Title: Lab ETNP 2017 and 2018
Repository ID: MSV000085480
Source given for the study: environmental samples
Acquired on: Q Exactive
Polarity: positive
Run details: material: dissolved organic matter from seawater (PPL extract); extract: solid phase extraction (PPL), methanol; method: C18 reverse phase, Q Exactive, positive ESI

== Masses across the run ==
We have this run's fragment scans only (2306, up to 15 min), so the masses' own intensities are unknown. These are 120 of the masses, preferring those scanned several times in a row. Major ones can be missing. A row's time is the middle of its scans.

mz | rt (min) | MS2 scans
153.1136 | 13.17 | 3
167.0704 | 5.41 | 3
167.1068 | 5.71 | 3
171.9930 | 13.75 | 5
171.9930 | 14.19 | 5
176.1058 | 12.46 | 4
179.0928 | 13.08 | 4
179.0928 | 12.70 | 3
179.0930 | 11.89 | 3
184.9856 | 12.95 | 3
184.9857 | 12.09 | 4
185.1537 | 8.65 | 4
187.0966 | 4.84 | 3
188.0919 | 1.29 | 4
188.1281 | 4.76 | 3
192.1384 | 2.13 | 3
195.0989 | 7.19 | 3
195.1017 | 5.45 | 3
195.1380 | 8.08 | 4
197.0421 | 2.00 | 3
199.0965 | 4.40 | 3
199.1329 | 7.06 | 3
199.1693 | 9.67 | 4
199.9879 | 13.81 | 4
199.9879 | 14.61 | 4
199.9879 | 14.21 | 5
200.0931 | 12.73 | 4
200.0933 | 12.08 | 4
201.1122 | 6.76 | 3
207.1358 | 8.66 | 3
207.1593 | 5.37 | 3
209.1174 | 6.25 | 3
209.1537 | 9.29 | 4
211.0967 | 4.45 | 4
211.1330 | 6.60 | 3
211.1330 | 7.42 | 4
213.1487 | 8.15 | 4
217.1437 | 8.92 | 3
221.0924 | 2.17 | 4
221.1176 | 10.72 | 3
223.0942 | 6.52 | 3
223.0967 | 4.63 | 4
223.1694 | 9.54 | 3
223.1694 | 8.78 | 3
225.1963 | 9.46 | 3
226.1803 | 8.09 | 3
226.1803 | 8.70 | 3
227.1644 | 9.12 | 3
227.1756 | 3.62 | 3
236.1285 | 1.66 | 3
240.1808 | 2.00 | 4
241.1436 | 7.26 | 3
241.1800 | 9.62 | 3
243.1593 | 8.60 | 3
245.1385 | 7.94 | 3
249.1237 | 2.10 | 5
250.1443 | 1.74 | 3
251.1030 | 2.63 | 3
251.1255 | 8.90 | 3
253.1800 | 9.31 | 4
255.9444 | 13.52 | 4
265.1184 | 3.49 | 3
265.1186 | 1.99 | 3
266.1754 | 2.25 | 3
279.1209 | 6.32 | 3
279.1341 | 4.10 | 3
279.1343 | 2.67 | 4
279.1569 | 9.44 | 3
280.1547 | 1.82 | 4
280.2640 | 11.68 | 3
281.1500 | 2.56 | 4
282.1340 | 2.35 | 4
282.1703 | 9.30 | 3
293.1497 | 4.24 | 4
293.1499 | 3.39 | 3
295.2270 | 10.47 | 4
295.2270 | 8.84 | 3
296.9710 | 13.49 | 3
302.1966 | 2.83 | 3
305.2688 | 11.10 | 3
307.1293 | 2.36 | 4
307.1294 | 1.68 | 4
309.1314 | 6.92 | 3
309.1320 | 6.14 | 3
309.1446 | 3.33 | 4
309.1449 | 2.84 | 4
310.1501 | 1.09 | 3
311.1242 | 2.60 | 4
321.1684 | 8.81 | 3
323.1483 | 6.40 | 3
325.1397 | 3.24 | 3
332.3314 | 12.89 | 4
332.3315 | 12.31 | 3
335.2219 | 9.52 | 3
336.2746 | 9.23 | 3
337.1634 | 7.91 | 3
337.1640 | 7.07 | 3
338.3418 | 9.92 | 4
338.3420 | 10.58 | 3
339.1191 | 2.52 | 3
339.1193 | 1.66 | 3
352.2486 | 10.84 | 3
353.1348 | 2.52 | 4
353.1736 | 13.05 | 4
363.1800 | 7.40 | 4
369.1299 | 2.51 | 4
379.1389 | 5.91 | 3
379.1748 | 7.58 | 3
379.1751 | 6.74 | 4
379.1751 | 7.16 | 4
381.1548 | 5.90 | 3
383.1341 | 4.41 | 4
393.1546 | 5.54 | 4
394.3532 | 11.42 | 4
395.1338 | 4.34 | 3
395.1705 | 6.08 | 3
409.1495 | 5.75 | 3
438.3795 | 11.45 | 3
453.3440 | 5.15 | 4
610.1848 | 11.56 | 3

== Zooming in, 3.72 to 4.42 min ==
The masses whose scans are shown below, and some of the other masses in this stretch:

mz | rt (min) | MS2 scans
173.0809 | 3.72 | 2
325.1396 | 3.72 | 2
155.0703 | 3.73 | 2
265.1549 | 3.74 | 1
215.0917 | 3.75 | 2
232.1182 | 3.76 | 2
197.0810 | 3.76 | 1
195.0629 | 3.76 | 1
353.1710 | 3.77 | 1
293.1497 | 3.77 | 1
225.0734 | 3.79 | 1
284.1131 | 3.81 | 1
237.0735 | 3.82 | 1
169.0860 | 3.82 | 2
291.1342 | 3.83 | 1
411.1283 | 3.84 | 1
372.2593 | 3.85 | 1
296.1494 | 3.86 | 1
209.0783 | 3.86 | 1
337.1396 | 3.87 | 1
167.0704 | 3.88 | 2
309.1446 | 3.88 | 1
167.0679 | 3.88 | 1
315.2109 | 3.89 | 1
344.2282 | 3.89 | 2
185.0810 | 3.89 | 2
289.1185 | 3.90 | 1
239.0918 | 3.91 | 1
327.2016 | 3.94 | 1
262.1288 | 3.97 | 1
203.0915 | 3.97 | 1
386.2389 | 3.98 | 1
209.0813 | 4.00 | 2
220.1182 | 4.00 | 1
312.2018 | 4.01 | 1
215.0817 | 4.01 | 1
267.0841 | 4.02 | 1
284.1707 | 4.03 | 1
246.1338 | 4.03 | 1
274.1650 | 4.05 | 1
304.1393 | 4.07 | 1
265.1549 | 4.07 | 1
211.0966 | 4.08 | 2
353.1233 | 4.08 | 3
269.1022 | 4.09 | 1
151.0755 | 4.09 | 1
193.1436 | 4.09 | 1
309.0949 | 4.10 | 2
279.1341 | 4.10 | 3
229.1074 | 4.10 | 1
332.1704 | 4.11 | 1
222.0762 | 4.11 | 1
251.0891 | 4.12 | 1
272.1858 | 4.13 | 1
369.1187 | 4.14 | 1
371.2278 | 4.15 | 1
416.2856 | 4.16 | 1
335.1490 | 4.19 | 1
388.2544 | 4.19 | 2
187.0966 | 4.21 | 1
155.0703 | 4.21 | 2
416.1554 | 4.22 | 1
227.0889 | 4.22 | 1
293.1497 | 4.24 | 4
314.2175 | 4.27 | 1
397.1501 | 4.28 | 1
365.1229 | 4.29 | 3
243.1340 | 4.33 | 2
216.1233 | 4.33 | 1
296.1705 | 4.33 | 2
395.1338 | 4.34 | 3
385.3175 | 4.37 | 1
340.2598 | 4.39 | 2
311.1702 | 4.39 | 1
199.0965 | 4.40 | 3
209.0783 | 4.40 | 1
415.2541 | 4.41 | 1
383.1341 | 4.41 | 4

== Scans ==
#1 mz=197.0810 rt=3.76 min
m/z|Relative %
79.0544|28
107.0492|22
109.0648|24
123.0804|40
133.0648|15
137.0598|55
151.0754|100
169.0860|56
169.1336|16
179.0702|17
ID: Ion formula C10H13O4+; adduct and structure open. Confidence 1.00.
Peak formulas, by exact mass: m/z 179.0702 C10H11O3+ (H2O lost); m/z 169.0860 C9H13O3+ (CO lost); m/z 151.0754 C9H11O2+ (CH2O2 lost); m/z 137.0598 C8H9O2+ (C2H4O2 lost); m/z 133.0648 C9H9O+ (CH2O2 + H2O lost); m/z 123.0804 C8H11O+ (C2H2O3 lost); m/z 109.0648 C7H9O+ (C3H4O3 lost); m/z 107.0492 C7H7O+ (C3H6O3 lost); m/z 79.0544 C6H7+ (C4H6O4 lost)

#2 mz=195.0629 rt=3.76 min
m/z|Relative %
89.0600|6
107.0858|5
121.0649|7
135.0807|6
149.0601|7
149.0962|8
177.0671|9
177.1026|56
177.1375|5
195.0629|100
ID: Ion C8H12NaO4+, likely [M+Na]+ of C8H12O4; structure open.

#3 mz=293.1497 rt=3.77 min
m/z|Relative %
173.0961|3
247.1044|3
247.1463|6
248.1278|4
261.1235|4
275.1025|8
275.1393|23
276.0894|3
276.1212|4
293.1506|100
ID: Ion formula C15H21N2O4+; adduct and structure open. Confidence 1.00.
Peak formulas, by exact mass: m/z 293.1506 C15H21N2O4+ precursor; m/z 275.1393 C15H19N2O3+ (H2O lost); m/z 261.1235 C14H17N2O3+ (CH4O lost); m/z 248.1278 C14H18NO3+ (CH3NO lost); m/z 173.0961 C12H13O+ (C3H8N2O3 lost)

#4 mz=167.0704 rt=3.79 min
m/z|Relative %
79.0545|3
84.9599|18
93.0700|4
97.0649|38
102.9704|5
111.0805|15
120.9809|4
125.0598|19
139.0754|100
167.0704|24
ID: Ion formula C9H11O3+; adduct and structure open. A better scan would help confirm this. Confidence 0.98.
Peak formulas, by exact mass: m/z 167.0704 C9H11O3+ precursor; m/z 139.0754 C8H11O2+ (CO lost); m/z 125.0598 C7H9O2+ (C2H2O lost); m/z 111.0805 C7H11O+ (C2O2 lost); m/z 97.0649 C6H9O+ (C3H2O2 lost); m/z 93.0700 C7H9+ (C2H2O3 lost)

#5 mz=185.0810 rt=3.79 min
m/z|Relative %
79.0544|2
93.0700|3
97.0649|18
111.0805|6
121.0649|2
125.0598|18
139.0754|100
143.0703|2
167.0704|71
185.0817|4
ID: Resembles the [M+H]+ spectrum of Terrein (CCCC1CC(=O)C(=O)C1=O, m/z 155.0703); the precursor differs by +CH2O. (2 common, 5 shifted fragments) Formula C9H12O4, [M+H]+. The scaffold is a hypothesis.
Peak formulas, by exact mass: m/z 185.0817 C9H13O4+ precursor; m/z 167.0704 C9H11O3+ (H2O lost); m/z 139.0754 C8H11O2+ (CH2O2 lost); m/z 125.0598 C7H9O2+ (C2H4O2 lost); m/z 121.0649 C8H9O+ (CH2O2 + H2O lost); m/z 111.0805 C7H11O+ (C2H2O3 lost); m/z 93.0700 C7H9+ (C2H4O4 lost); m/z 79.0544 C6H7+ (C3H6O4 lost)

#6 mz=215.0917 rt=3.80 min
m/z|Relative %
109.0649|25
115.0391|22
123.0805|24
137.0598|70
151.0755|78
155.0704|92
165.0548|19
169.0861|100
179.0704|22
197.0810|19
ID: Ion formula C10H15O5+; adduct and structure open. Confidence 1.00.
Peak formulas, by exact mass: m/z 197.0810 C10H13O4+ (H2O lost); m/z 179.0704 C10H11O3+ (2 H2O lost); m/z 169.0861 C9H13O3+ (CH2O2 lost); m/z 165.0548 C9H9O3+; m/z 155.0704 C8H11O3+ (C2H4O2 lost); m/z 151.0755 C9H11O2+ (CH2O2 + H2O lost); m/z 137.0598 C8H9O2+ (C2H6O3 lost); m/z 123.0805 C8H11O+ (C2H4O4 lost); m/z 115.0391 C5H7O3+ (C5H8O2 lost); m/z 109.0649 C7H9O+ (C3H6O4 lost)

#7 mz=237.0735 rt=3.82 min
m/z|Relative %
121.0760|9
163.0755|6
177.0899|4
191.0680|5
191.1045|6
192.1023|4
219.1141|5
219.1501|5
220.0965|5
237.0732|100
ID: Mass differences fit CH2O2 to 191.0680. Low-mass fragments fit 121.0760 C7H9N2+.

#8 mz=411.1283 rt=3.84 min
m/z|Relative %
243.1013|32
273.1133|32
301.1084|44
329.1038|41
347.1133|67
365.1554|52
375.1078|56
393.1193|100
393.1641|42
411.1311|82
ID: Ion C19H23O10+, likely [M+H]+ of C19H22O10; structure open. Confidence 0.83.
Peak formulas, by exact mass: m/z 411.1311 C19H23O10+ precursor; m/z 393.1193 C19H21O9+ (H2O lost); m/z 375.1078 C19H19O8+ (2 H2O lost); m/z 347.1133 C18H19O7+ (CH2O2 + H2O lost); m/z 301.1084 C17H17O5+ (C2H6O5 lost); m/z 273.1133 C16H17O4+ (C3H6O6 lost); m/z 243.1013 C15H15O3+ (C4H8O7 lost)

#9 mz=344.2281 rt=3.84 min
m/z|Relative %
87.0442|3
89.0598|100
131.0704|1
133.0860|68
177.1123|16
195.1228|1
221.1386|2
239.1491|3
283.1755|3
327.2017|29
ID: C14H30O8, seen as [M+NH4]+; assigned to heptaethylene glycol, OCCOCCOCCOCCOCCOCCOCCO. Confidence 0.96. Class: Organooxygen compounds.
Structure candidates for C14H30O8 [M+NH4]+, most likely first: heptaethylene glycol, OCCOCCOCCOCCOCCOCCOCCO, p=0.96; not listed, p=0.04
Peak formulas, by exact mass: m/z 327.2017 C14H31O8+ (NH3 lost); m/z 177.1123 C8H17O4+ (piece *CCOCCOCCOCCO); m/z 133.0860 C6H13O3+ (piece *CCOCCOCCO); m/z 89.0598 C4H9O2+ (piece *CCOCCO)

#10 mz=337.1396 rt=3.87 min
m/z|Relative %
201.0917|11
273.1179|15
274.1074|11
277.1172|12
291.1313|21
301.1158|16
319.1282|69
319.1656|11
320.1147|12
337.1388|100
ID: Ion formula C16H21N2O6+; adduct and structure open. Confidence 0.99.
Peak formulas, by exact mass: m/z 337.1388 C16H21N2O6+ precursor; m/z 319.1282 C16H19N2O5+ (H2O lost); m/z 274.1074 C15H16NO4+ (CH5NO2 lost); m/z 201.0917 C13H13O2+ (C3H8N2O4 lost)

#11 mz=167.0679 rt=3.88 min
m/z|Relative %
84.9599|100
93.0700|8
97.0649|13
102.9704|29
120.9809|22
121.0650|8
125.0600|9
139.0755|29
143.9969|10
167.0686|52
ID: Low-mass fragments fit 125.0600 C7H9O2+, 97.0649 C6H9O+.

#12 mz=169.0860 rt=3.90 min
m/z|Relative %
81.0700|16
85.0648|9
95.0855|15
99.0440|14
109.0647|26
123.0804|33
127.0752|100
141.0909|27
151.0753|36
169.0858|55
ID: Ion C9H13O3+, likely [M+H]+ of C9H12O3; structure open. Confidence 0.92.
Structure candidates for C9H12O3 [M+H]+, most likely first: 3-methyl-4,7-dioxooct-2-enal, CC(=O)CCC(=O)C(C)=CC=O, p=0.06; 3-acetyl-4-methylhex-3-ene-2,5-dione, CC(=O)C(C)=C(C(C)=O)C(C)=O, p=0.05; 4-acetylhept-3-ene-2,6-dione, CC(=O)C=C(CC(C)=O)C(C)=O, p=0.04; CC(=O)C1=C(C)OC2OCCC12, p=0.04; not listed, p=0.81
Peak formulas, by exact mass: m/z 169.0858 C9H13O3+ precursor; m/z 151.0753 C9H11O2+ (H2O lost); m/z 141.0909 C8H13O2+ (CO lost); m/z 127.0752 C7H11O2+ (C2H2O lost); m/z 123.0804 C8H11O+ (CH2O2 lost); m/z 109.0647 C7H9O+ (C2H4O2 lost); m/z 99.0440 C5H7O2+ (C4H6O lost); m/z 95.0855 C7H11+ (C2H2O3 lost); m/z 85.0648 C5H9O+ (C4H4O2 lost); m/z 81.0700 C6H9+ (C3H4O3 lost)

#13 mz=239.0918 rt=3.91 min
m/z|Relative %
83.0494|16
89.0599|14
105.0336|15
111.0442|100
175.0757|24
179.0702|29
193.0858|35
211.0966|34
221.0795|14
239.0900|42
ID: Ion C12H15O5+, likely [M+H]+ of C12H14O5; structure open. Confidence 0.84.
Structure candidates for C12H14O5 [M+H]+, most likely first: CC(C=CC(=O)O)=COC1OC(=O)C(C)=C1C, p=0.07; OCc1ccc(COCc2ccc(CO)o2)o1, p=0.05; not listed, p=0.88
Peak formulas, by exact mass: m/z 239.0900 C12H15O5+ precursor; m/z 211.0966 C11H15O4+ (CO lost); m/z 193.0858 C11H13O3+ (CH2O2 lost); m/z 179.0702 C10H11O3+ (C2H4O2 lost); m/z 175.0757 C11H11O2+ (CH2O2 + H2O lost); m/z 111.0442 C6H7O2+ (C6H8O3 lost); m/z 105.0336 C7H5O+ (C5H10O4 lost); m/z 89.0599 C4H9O2+ (C8H6O3 lost); m/z 83.0494 C5H7O+ (C7H8O4 lost)

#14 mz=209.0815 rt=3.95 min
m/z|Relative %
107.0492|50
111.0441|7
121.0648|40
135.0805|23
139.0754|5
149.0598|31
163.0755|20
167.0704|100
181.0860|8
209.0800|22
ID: Ion formula C11H13O4+; adduct and structure open. Confidence 1.00.
Peak formulas, by exact mass: m/z 209.0800 C11H13O4+ precursor; m/z 181.0860 C10H13O3+ (CO lost); m/z 167.0704 C9H11O3+ (C2H2O lost); m/z 163.0755 C10H11O2+ (CH2O2 lost); m/z 149.0598 C9H9O2+ (C2H4O2 lost); m/z 139.0754 C8H11O2+ (C3H2O2 lost); m/z 135.0805 C9H11O+ (C2H2O3 lost); m/z 121.0648 C8H9O+ (C3H4O3 lost); m/z 111.0441 C6H7O2+ (C5H6O2 lost); m/z 107.0492 C7H7O+ (C4H6O3 lost)

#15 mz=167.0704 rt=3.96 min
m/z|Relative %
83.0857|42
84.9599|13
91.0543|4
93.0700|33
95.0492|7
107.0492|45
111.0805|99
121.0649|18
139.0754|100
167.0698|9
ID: Elutes with scan 5, and the two masses fit one molecule, C9H12O4, as [M+H]+ there and [M+H-H2O]+ here. So this ion is probably C9H11O3+.
Peak formulas, by exact mass: m/z 167.0698 C9H11O3+ precursor; m/z 139.0754 C8H11O2+ (CO lost); m/z 121.0649 C8H9O+ (CH2O2 lost); m/z 111.0805 C7H11O+ (C2O2 lost); m/z 107.0492 C7H7O+ (C2H4O2 lost); m/z 95.0492 C6H7O+ (C3H4O2 lost)

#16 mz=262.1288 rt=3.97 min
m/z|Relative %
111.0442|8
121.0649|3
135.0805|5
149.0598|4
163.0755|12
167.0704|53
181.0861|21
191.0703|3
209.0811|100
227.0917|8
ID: Ion C11H20NO6+, likely [M+NH4]+ of C11H16O6; structure open. Confidence 0.96.
Peak formulas, by exact mass: m/z 227.0917 C11H15O5+ (H2O + NH3 lost); m/z 209.0811 C11H13O4+ (2 H2O + NH3 lost); m/z 181.0861 C10H13O3+; m/z 167.0704 C9H11O3+; m/z 163.0755 C10H11O2+; m/z 149.0598 C9H9O2+; m/z 135.0805 C9H11O+; m/z 111.0442 C6H7O2+ (C5H13NO4 lost)

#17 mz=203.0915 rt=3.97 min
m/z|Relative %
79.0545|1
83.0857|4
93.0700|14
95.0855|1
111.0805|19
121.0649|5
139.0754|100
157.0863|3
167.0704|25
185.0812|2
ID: Ion C9H15O5+, likely [M+H]+ of C9H14O5; structure open. Confidence 0.90.
Peak formulas, by exact mass: m/z 167.0704 C9H11O3+ (2 H2O lost); m/z 139.0754 C8H11O2+ (CH2O2 + H2O lost); m/z 121.0649 C8H9O+; m/z 111.0805 C7H11O+ (C2H4O4 lost); m/z 93.0700 C7H9+ (C2H6O5 lost); m/z 83.0857 C6H11+ (C3H4O5 lost)

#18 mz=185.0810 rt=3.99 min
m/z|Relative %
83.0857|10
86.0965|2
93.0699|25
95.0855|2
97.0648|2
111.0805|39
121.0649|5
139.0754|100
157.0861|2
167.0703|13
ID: Ion C9H13O4+, likely [M+H]+ of C9H12O4; structure open. Confidence 0.86.
Peak formulas, by exact mass: m/z 167.0703 C9H11O3+ (H2O lost); m/z 139.0754 C8H11O2+ (CH2O2 lost); m/z 121.0649 C8H9O+ (CH2O2 + H2O lost); m/z 111.0805 C7H11O+ (C2H2O3 lost); m/z 93.0699 C7H9+ (C2H4O4 lost); m/z 83.0857 C6H11+ (C3H2O4 lost)

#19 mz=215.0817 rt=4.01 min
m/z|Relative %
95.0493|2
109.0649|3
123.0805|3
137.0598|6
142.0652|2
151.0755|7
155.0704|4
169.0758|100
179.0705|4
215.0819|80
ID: Ion C12H11N2O2+, likely [M+H]+ of C12H10N2O2; structure open. Confidence 0.83.
Structure candidates for C12H10N2O2 [M+H]+, most likely first: 4,9-dihydro-3H-pyrido[3,4-b]indole-3-carboxylic acid, O=C(O)C1Cc2c([nH]c3ccccc23)C=N1, p=0.09; O=C(O)C1=C2N=c3ccccc3=C2CCN1 (in silico), p=0.03; not listed, p=0.88
Peak formulas, by exact mass: m/z 215.0819 C12H11N2O2+ precursor; m/z 169.0758 C11H9N2+ (CH2O2 lost); m/z 137.0598 C8H9O2+ (C4H2N2 lost)

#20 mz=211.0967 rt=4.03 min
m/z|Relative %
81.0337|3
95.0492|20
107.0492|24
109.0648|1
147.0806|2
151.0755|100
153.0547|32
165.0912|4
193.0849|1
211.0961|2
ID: Ion formula C11H15O4+; adduct and structure open. Confidence 1.00.
Peak formulas, by exact mass: m/z 211.0961 C11H15O4+ precursor; m/z 165.0912 C10H13O2+ (CH2O2 lost); m/z 153.0547 C8H9O3+ (C3H6O lost); m/z 151.0755 C9H11O2+ (C2H4O2 lost); m/z 107.0492 C7H7O+ (C4H8O3 lost); m/z 95.0492 C6H7O+ (C5H8O3 lost)

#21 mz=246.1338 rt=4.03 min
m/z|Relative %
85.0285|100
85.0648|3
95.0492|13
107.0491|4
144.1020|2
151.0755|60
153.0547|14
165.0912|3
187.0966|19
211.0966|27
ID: [M+H]+ of CAR 4:1;O, C11H19NO5 (rule-based lipid annotation).
Peak formulas, by exact mass: m/z 211.0966 C11H15O4+ (H2O + NH3 lost); m/z 187.0966 C9H15O4+ (C2H5NO lost); m/z 153.0547 C8H9O3+; m/z 151.0755 C9H11O2+; m/z 107.0491 C7H7O+; m/z 95.0492 C6H7O+ (C5H13NO4 lost); m/z 85.0285 C4H5O2+ (C7H15NO3 lost)

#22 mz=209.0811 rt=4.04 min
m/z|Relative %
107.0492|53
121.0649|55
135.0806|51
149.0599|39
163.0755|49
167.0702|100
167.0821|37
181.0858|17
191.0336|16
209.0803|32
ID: Elutes with scan 16, and together they fit one molecule, C11H16O6, as [M+NH4]+ there and [M+H-2H2O]+ here. That would make the ion C11H13O4+.
Peak formulas, by exact mass: m/z 209.0803 C11H13O4+ precursor; m/z 181.0858 C10H13O3+ (CO lost); m/z 167.0702 C9H11O3+ (C2H2O lost); m/z 163.0755 C10H11O2+ (CH2O2 lost); m/z 149.0599 C9H9O2+ (C2H4O2 lost); m/z 135.0806 C9H11O+ (C2H2O3 lost); m/z 121.0649 C8H9O+ (C3H4O3 lost); m/z 107.0492 C7H7O+ (C4H6O3 lost)

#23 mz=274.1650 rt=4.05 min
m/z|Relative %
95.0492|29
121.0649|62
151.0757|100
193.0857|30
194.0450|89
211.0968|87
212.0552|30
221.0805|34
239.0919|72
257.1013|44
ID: Ion formula C13H24NO5+; adduct and structure open. A better scan would help confirm this.

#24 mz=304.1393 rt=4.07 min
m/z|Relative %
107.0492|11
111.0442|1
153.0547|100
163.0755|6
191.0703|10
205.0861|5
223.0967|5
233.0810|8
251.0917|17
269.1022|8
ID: Ion formula C13H22NO7+; adduct and structure open. Confidence 0.99.
Peak formulas, by exact mass: m/z 269.1022 C13H17O6+ (H2O + NH3 lost); m/z 251.0917 C13H15O5+ (2 H2O + NH3 lost); m/z 233.0810 C13H13O4+; m/z 223.0967 C12H15O4+; m/z 205.0861 C12H13O3+; m/z 191.0703 C11H11O3+; m/z 163.0755 C10H11O2+; m/z 153.0547 C8H9O3+ (C5H13NO4 lost); m/z 107.0492 C7H7O+ (C6H15NO6 lost)

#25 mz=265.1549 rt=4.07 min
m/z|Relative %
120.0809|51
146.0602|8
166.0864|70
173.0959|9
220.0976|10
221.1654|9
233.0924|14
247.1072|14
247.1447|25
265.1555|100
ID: Ion C14H21N2O3+, likely [M+H]+ of C14H20N2O3; structure open. Confidence 0.92. Class: Carboxylic acids and derivatives.
Peak formulas, by exact mass: m/z 265.1555 C14H21N2O3+ precursor; m/z 247.1447 C14H19N2O2+ (H2O lost); m/z 221.1654 C13H21N2O+ (CO2 lost); m/z 220.0976 C12H14NO3+ (C2H7N lost); m/z 173.0959 C12H13O+ (C2H8N2O2 lost); m/z 166.0864 C9H12NO2+ (C5H9NO lost); m/z 146.0602 C9H8NO+ (C5H13NO2 lost); m/z 120.0809 C8H10N+ (C6H11NO3 lost)

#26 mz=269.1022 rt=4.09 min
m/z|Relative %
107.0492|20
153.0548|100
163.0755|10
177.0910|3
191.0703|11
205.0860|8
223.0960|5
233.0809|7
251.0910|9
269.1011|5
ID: Ion formula C13H17O6+; adduct and structure open. Confidence 0.99.
Peak formulas, by exact mass: m/z 269.1011 C13H17O6+ precursor; m/z 251.0910 C13H15O5+ (H2O lost); m/z 233.0809 C13H13O4+ (2 H2O lost); m/z 223.0960 C12H15O4+ (CH2O2 lost); m/z 205.0860 C12H13O3+ (CH2O2 + H2O lost); m/z 191.0703 C11H11O3+ (C2H6O3 lost); m/z 163.0755 C10H11O2+ (C3H6O4 lost); m/z 153.0548 C8H9O3+ (C5H8O3 lost); m/z 107.0492 C7H7O+ (C6H10O5 lost)

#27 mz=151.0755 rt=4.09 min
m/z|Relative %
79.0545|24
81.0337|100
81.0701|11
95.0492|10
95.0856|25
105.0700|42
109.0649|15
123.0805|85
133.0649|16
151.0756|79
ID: Ion formula C9H11O2+; adduct and structure open. Confidence 1.00.
Peak formulas, by exact mass: m/z 151.0756 C9H11O2+ precursor; m/z 133.0649 C9H9O+ (H2O lost); m/z 123.0805 C8H11O+ (CO lost); m/z 109.0649 C7H9O+ (C2H2O lost); m/z 105.0700 C8H9+ (CH2O2 lost); m/z 95.0856 C7H11+ (C2O2 lost); m/z 95.0492 C6H7O+ (C3H4O lost); m/z 81.0701 C6H9+ (C3H2O2 lost); m/z 81.0337 C5H5O+ (C4H6O lost); m/z 79.0545 C6H7+ (C3H4O2 lost)

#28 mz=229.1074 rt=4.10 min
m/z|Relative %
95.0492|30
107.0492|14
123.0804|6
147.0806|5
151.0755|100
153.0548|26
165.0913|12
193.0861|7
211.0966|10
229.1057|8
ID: Ion C11H17O5+, likely [M+H]+ of C11H16O5; structure open. Confidence 0.86.
Peak formulas, by exact mass: m/z 229.1057 C11H17O5+ precursor; m/z 211.0966 C11H15O4+ (H2O lost); m/z 193.0861 C11H13O3+ (2 H2O lost); m/z 165.0913 C10H13O2+ (CH2O2 + H2O lost); m/z 153.0548 C8H9O3+ (C3H8O2 lost); m/z 151.0755 C9H11O2+ (C2H6O3 lost); m/z 147.0806 C10H11O+; m/z 123.0804 C8H11O+ (C3H6O4 lost); m/z 107.0492 C7H7O+ (C4H10O4 lost); m/z 95.0492 C6H7O+ (C5H10O4 lost)

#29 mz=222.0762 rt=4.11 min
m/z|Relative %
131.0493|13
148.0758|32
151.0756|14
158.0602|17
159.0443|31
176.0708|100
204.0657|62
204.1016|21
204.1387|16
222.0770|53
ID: Ion formula C11H12NO4+; adduct and structure open. Confidence 1.00.
Peak formulas, by exact mass: m/z 222.0770 C11H12NO4+ precursor; m/z 204.0657 C11H10NO3+ (H2O lost); m/z 176.0708 C10H10NO2+ (CH2O2 lost); m/z 159.0443 C10H7O2+ (CH5NO2 lost); m/z 158.0602 C10H8NO+ (CH2O2 + H2O lost); m/z 151.0756 C9H11O2+ (C2HNO2 lost); m/z 148.0758 C9H10NO+ (C2H2O3 lost); m/z 131.0493 C9H7O+ (C2H5NO3 lost)

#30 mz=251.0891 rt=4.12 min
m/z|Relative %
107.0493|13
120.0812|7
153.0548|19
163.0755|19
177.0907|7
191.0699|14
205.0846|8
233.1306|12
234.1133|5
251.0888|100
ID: Comes out with scan 28, and together they fit one molecule, C11H16O5, as [M+H]+ there and [M+Na]+ here. Without that clue: Mass differences fit CH2O2 to 205.0846. Low-mass fragments fit 153.0548 C8H9O3+, 120.0812 C8H10N+, 107.0493 C7H7O+. Possible markers: 120.0812 (phenylalanine immonium). Tentative formulas, best first: C11H16NaO5+, score 0.22.

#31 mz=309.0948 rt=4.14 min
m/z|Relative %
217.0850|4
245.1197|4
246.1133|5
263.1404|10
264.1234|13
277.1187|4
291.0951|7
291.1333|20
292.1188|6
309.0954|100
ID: Ion formula C13H18NaO7+; adduct and structure open. This ion alone may not settle the call.

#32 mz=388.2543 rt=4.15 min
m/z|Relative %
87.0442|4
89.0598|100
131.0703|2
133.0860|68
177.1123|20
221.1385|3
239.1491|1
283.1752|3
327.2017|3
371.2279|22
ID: C16H34O9, seen as [M+NH4]+; assigned to Octaethylene glycol, OCCOCCOCCOCCOCCOCCOCCOCCO. Confidence 0.91. Class: Organooxygen compounds.
Structure candidates for C16H34O9 [M+NH4]+, most likely first: Octaethylene glycol, OCCOCCOCCOCCOCCOCCOCCOCCO, p=0.91; not listed, p=0.09
Peak formulas, by exact mass: m/z 371.2279 C16H35O9+ (NH3 lost); m/z 177.1123 C8H17O4+ (piece *CCOCCOCCOCCO); m/z 133.0860 C6H13O3+ (piece *CCOCCOCCO); m/z 89.0598 C4H9O2+ (piece *CCOCCO)

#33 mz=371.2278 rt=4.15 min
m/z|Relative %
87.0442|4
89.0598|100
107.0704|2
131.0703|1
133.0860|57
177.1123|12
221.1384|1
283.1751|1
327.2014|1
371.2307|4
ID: Appears at about the same time as scan 32, and together they fit one molecule, C16H34O9, as [M+NH4]+ there and [M+H]+ here. That would make the ion C16H35O9+.
Peak formulas, by exact mass: m/z 371.2307 C16H35O9+ precursor; m/z 177.1123 C8H17O4+ (C8H18O5 lost); m/z 133.0860 C6H13O3+; m/z 89.0598 C4H9O2+

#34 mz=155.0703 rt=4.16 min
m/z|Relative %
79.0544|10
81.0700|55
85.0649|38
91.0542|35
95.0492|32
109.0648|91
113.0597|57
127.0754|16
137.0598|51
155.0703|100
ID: Ion formula C8H11O3+; adduct and structure open. Confidence 0.99.
Peak formulas, by exact mass: m/z 155.0703 C8H11O3+ precursor; m/z 137.0598 C8H9O2+ (H2O lost); m/z 127.0754 C7H11O2+ (CO lost); m/z 113.0597 C6H9O2+ (C2H2O lost); m/z 109.0648 C7H9O+ (CH2O2 lost); m/z 95.0492 C6H7O+ (C2H4O2 lost); m/z 91.0542 C7H7+ (CH2O2 + H2O lost); m/z 85.0649 C5H9O+ (C3H2O2 lost); m/z 81.0700 C6H9+ (C2H2O3 lost); m/z 79.0544 C6H7+ (C2H4O3 lost)

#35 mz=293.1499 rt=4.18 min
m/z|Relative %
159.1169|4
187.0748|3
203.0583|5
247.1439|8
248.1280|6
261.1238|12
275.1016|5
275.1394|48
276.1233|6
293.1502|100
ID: Ion formula C15H21N2O4+; adduct and structure open. Confidence 1.00.
Peak formulas, by exact mass: m/z 293.1502 C15H21N2O4+ precursor; m/z 276.1233 C15H18NO4+ (NH3 lost); m/z 275.1394 C15H19N2O3+ (H2O lost); m/z 261.1238 C14H17N2O3+ (CH4O lost); m/z 248.1280 C14H18NO3+ (CH3NO lost); m/z 247.1439 C14H19N2O2+ (CH2O2 lost); m/z 187.0748 C12H11O2+ (C3H10N2O2 lost); m/z 159.1169 C12H15+ (C3H6N2O4 lost)

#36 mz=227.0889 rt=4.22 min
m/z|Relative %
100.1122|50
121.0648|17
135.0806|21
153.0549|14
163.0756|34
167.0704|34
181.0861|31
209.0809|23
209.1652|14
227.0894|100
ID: Low-mass fragments fit 153.0549 C8H9O3+.

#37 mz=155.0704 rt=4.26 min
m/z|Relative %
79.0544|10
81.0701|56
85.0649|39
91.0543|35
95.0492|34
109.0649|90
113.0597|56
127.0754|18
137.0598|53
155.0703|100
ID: Ion formula C8H11O3+; adduct and structure open. Confidence 0.99.
Peak formulas, by exact mass: m/z 155.0703 C8H11O3+ precursor; m/z 137.0598 C8H9O2+ (H2O lost); m/z 127.0754 C7H11O2+ (CO lost); m/z 113.0597 C6H9O2+ (C2H2O lost); m/z 109.0649 C7H9O+ (CH2O2 lost); m/z 95.0492 C6H7O+ (C2H4O2 lost); m/z 91.0543 C7H7+ (CH2O2 + H2O lost); m/z 85.0649 C5H9O+ (C3H2O2 lost); m/z 81.0701 C6H9+ (C2H2O3 lost); m/z 79.0544 C6H7+ (C2H4O3 lost)

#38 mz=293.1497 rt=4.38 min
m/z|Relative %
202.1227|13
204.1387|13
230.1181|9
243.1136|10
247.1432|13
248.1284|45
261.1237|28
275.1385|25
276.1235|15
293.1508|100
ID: Ion C15H21N2O4+, likely [M+H]+ of C15H20N2O4; structure open. Confidence 0.74.
Structure candidates for C15H20N2O4 [M+H]+, most likely first: Bripiodionen, CC(C)C1OC(=C2C(=O)C(CC(N)=O)N=C2O)C=CC1C, p=0.06; Epiderstatin, CC1CC(C)C(O)=NC1=CC(=O)CC1CC(=O)N=C(O)C1, p=0.05; not listed, p=0.89
Peak formulas, by exact mass: m/z 293.1508 C15H21N2O4+ precursor; m/z 276.1235 C15H18NO4+ (NH3 lost); m/z 275.1385 C15H19N2O3+ (H2O lost); m/z 261.1237 C14H17N2O3+ (CH4O lost); m/z 248.1284 C14H18NO3+ (CH3NO lost); m/z 243.1136 C14H15N2O2+; m/z 230.1181 C14H16NO2+ (CH5NO2 lost); m/z 204.1387 C13H18NO+ (C2H3NO3 lost); m/z 202.1227 C13H16NO+ (C2H5NO3 lost)

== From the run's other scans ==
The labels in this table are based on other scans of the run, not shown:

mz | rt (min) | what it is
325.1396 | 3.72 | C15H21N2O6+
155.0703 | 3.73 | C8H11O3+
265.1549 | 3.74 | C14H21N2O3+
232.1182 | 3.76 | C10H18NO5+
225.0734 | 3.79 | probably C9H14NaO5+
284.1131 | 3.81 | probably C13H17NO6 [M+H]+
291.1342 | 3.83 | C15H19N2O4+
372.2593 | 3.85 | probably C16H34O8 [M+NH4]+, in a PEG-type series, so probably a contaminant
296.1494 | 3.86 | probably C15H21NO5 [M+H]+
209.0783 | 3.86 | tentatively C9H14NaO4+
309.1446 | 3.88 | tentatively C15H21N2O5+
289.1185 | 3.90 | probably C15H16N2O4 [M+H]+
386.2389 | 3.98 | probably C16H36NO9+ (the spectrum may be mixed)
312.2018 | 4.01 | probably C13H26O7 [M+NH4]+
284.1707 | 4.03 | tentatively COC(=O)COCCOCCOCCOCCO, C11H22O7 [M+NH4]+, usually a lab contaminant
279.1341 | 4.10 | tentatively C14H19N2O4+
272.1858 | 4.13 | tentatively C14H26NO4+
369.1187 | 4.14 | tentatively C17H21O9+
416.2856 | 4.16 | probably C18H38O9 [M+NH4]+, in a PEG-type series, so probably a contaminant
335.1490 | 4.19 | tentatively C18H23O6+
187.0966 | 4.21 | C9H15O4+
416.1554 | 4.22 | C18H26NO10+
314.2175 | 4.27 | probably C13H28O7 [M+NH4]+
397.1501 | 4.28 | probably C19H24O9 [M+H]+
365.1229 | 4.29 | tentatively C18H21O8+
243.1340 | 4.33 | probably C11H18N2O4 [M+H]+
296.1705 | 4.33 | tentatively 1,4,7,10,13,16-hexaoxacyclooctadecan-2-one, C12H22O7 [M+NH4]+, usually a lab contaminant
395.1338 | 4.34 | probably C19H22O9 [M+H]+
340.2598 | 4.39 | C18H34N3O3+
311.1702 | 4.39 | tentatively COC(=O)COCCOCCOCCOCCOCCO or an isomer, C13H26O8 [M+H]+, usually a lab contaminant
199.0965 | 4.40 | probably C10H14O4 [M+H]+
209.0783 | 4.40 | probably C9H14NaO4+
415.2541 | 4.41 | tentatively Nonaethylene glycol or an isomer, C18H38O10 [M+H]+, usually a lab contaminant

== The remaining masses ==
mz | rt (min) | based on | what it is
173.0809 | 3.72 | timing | probably [M+H]+ of the molecule that gives 195.0629 (C8H12O4)
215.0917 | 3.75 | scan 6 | C10H15O5+
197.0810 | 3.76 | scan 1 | C10H13O4+
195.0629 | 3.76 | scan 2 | probably C8H12O4 [M+Na]+
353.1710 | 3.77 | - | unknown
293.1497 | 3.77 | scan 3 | C15H21N2O4+
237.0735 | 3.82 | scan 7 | unknown
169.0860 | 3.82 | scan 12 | probably C9H12O3 [M+H]+
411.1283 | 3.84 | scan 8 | probably C19H22O10 [M+H]+
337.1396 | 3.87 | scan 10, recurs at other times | C16H21N2O6+ (perhaps background, or a peak's tail)
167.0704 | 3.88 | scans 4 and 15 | probably C9H11O3+
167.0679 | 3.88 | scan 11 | unknown
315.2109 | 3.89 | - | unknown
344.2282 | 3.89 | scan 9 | heptaethylene glycol, C14H30O8 [M+NH4]+, usually a lab contaminant
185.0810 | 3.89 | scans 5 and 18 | probably C9H12O4 [M+H]+
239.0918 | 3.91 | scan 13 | probably C12H14O5 [M+H]+
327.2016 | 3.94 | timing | probably [M+H]+ of the molecule that gives 344.2282 (heptaethylene glycol), usually a lab contaminant
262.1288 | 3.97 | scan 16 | probably C11H16O6 [M+NH4]+
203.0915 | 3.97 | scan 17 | probably C9H14O5 [M+H]+
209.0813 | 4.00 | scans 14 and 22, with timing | probably [M+H-2H2O]+ of the molecule that gives 262.1288 (C11H16O6)
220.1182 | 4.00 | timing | probably [M+NH4]+ of the molecule that gives 203.0915 (C9H14O5)
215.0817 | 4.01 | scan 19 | probably C12H10N2O2 [M+H]+
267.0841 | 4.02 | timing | probably [M+Na]+ of the molecule that gives 262.1288 (C11H16O6)
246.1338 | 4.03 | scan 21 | CAR 4:1;O, C11H19NO5 [M+H]+
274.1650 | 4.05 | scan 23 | probably C13H24NO5+
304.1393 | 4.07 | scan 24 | C13H22NO7+
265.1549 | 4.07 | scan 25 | probably C14H20N2O3 [M+H]+
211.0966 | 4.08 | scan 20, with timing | probably [M+H-H2O]+ of the molecule that gives 229.1074 (C11H16O5)
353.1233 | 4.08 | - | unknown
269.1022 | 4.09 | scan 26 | C13H17O6+
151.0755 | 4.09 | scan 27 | C9H11O2+
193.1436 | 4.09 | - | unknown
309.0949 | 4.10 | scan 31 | probably C13H18NaO7+
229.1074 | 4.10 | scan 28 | probably C11H16O5 [M+H]+
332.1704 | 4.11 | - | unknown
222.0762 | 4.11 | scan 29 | C11H12NO4+
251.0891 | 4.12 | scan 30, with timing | probably [M+Na]+ of the molecule that gives 229.1074 (C11H16O5)
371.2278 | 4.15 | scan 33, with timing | probably [M+H]+ of the molecule that gives 388.2544 (Octaethylene glycol), usually a lab contaminant
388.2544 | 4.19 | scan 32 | Octaethylene glycol, C16H34O9 [M+NH4]+, usually a lab contaminant
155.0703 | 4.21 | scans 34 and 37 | C8H11O3+
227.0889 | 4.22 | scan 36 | unknown
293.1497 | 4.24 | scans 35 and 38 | probably C15H20N2O4 [M+H]+
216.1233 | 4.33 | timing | probably [M+NH4]+ of the molecule that gives 199.0965 (C10H14O4)
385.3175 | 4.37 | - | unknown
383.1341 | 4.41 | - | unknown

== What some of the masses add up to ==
- At 3.76 min, 2 masses probably come from one molecule, C8H12O4: 195.0629 [M+Na]+ and 173.0809 [M+H]+.
- At 3.89 min, 2 masses probably come from one molecule, heptaethylene glycol (C14H30O8), usually a lab contaminant: 344.2282 [M+NH4]+ and 327.2016 [M+H]+.
- At 3.97 min, 3 masses probably come from one molecule, C11H16O6: 262.1288 [M+NH4]+, 267.0841 [M+Na]+ and 209.0813 [M+H-2H2O]+.
- At 3.97 min, 2 masses probably come from one molecule, C9H14O5: 203.0915 [M+H]+ and 220.1182 [M+NH4]+.
- At 4.10 min, 3 masses probably come from one molecule, C11H16O5: 229.1074 [M+H]+, 251.0891 [M+Na]+ and 211.0966 [M+H-H2O]+.
- At 4.19 min, 2 masses probably come from one molecule, Octaethylene glycol (C16H34O9), usually a lab contaminant: 388.2544 [M+NH4]+ and 371.2278 [M+H]+.
- At 4.40 min, 2 masses probably come from one molecule, C10H14O4: 199.0965 [M+H]+ and 216.1233 [M+NH4]+.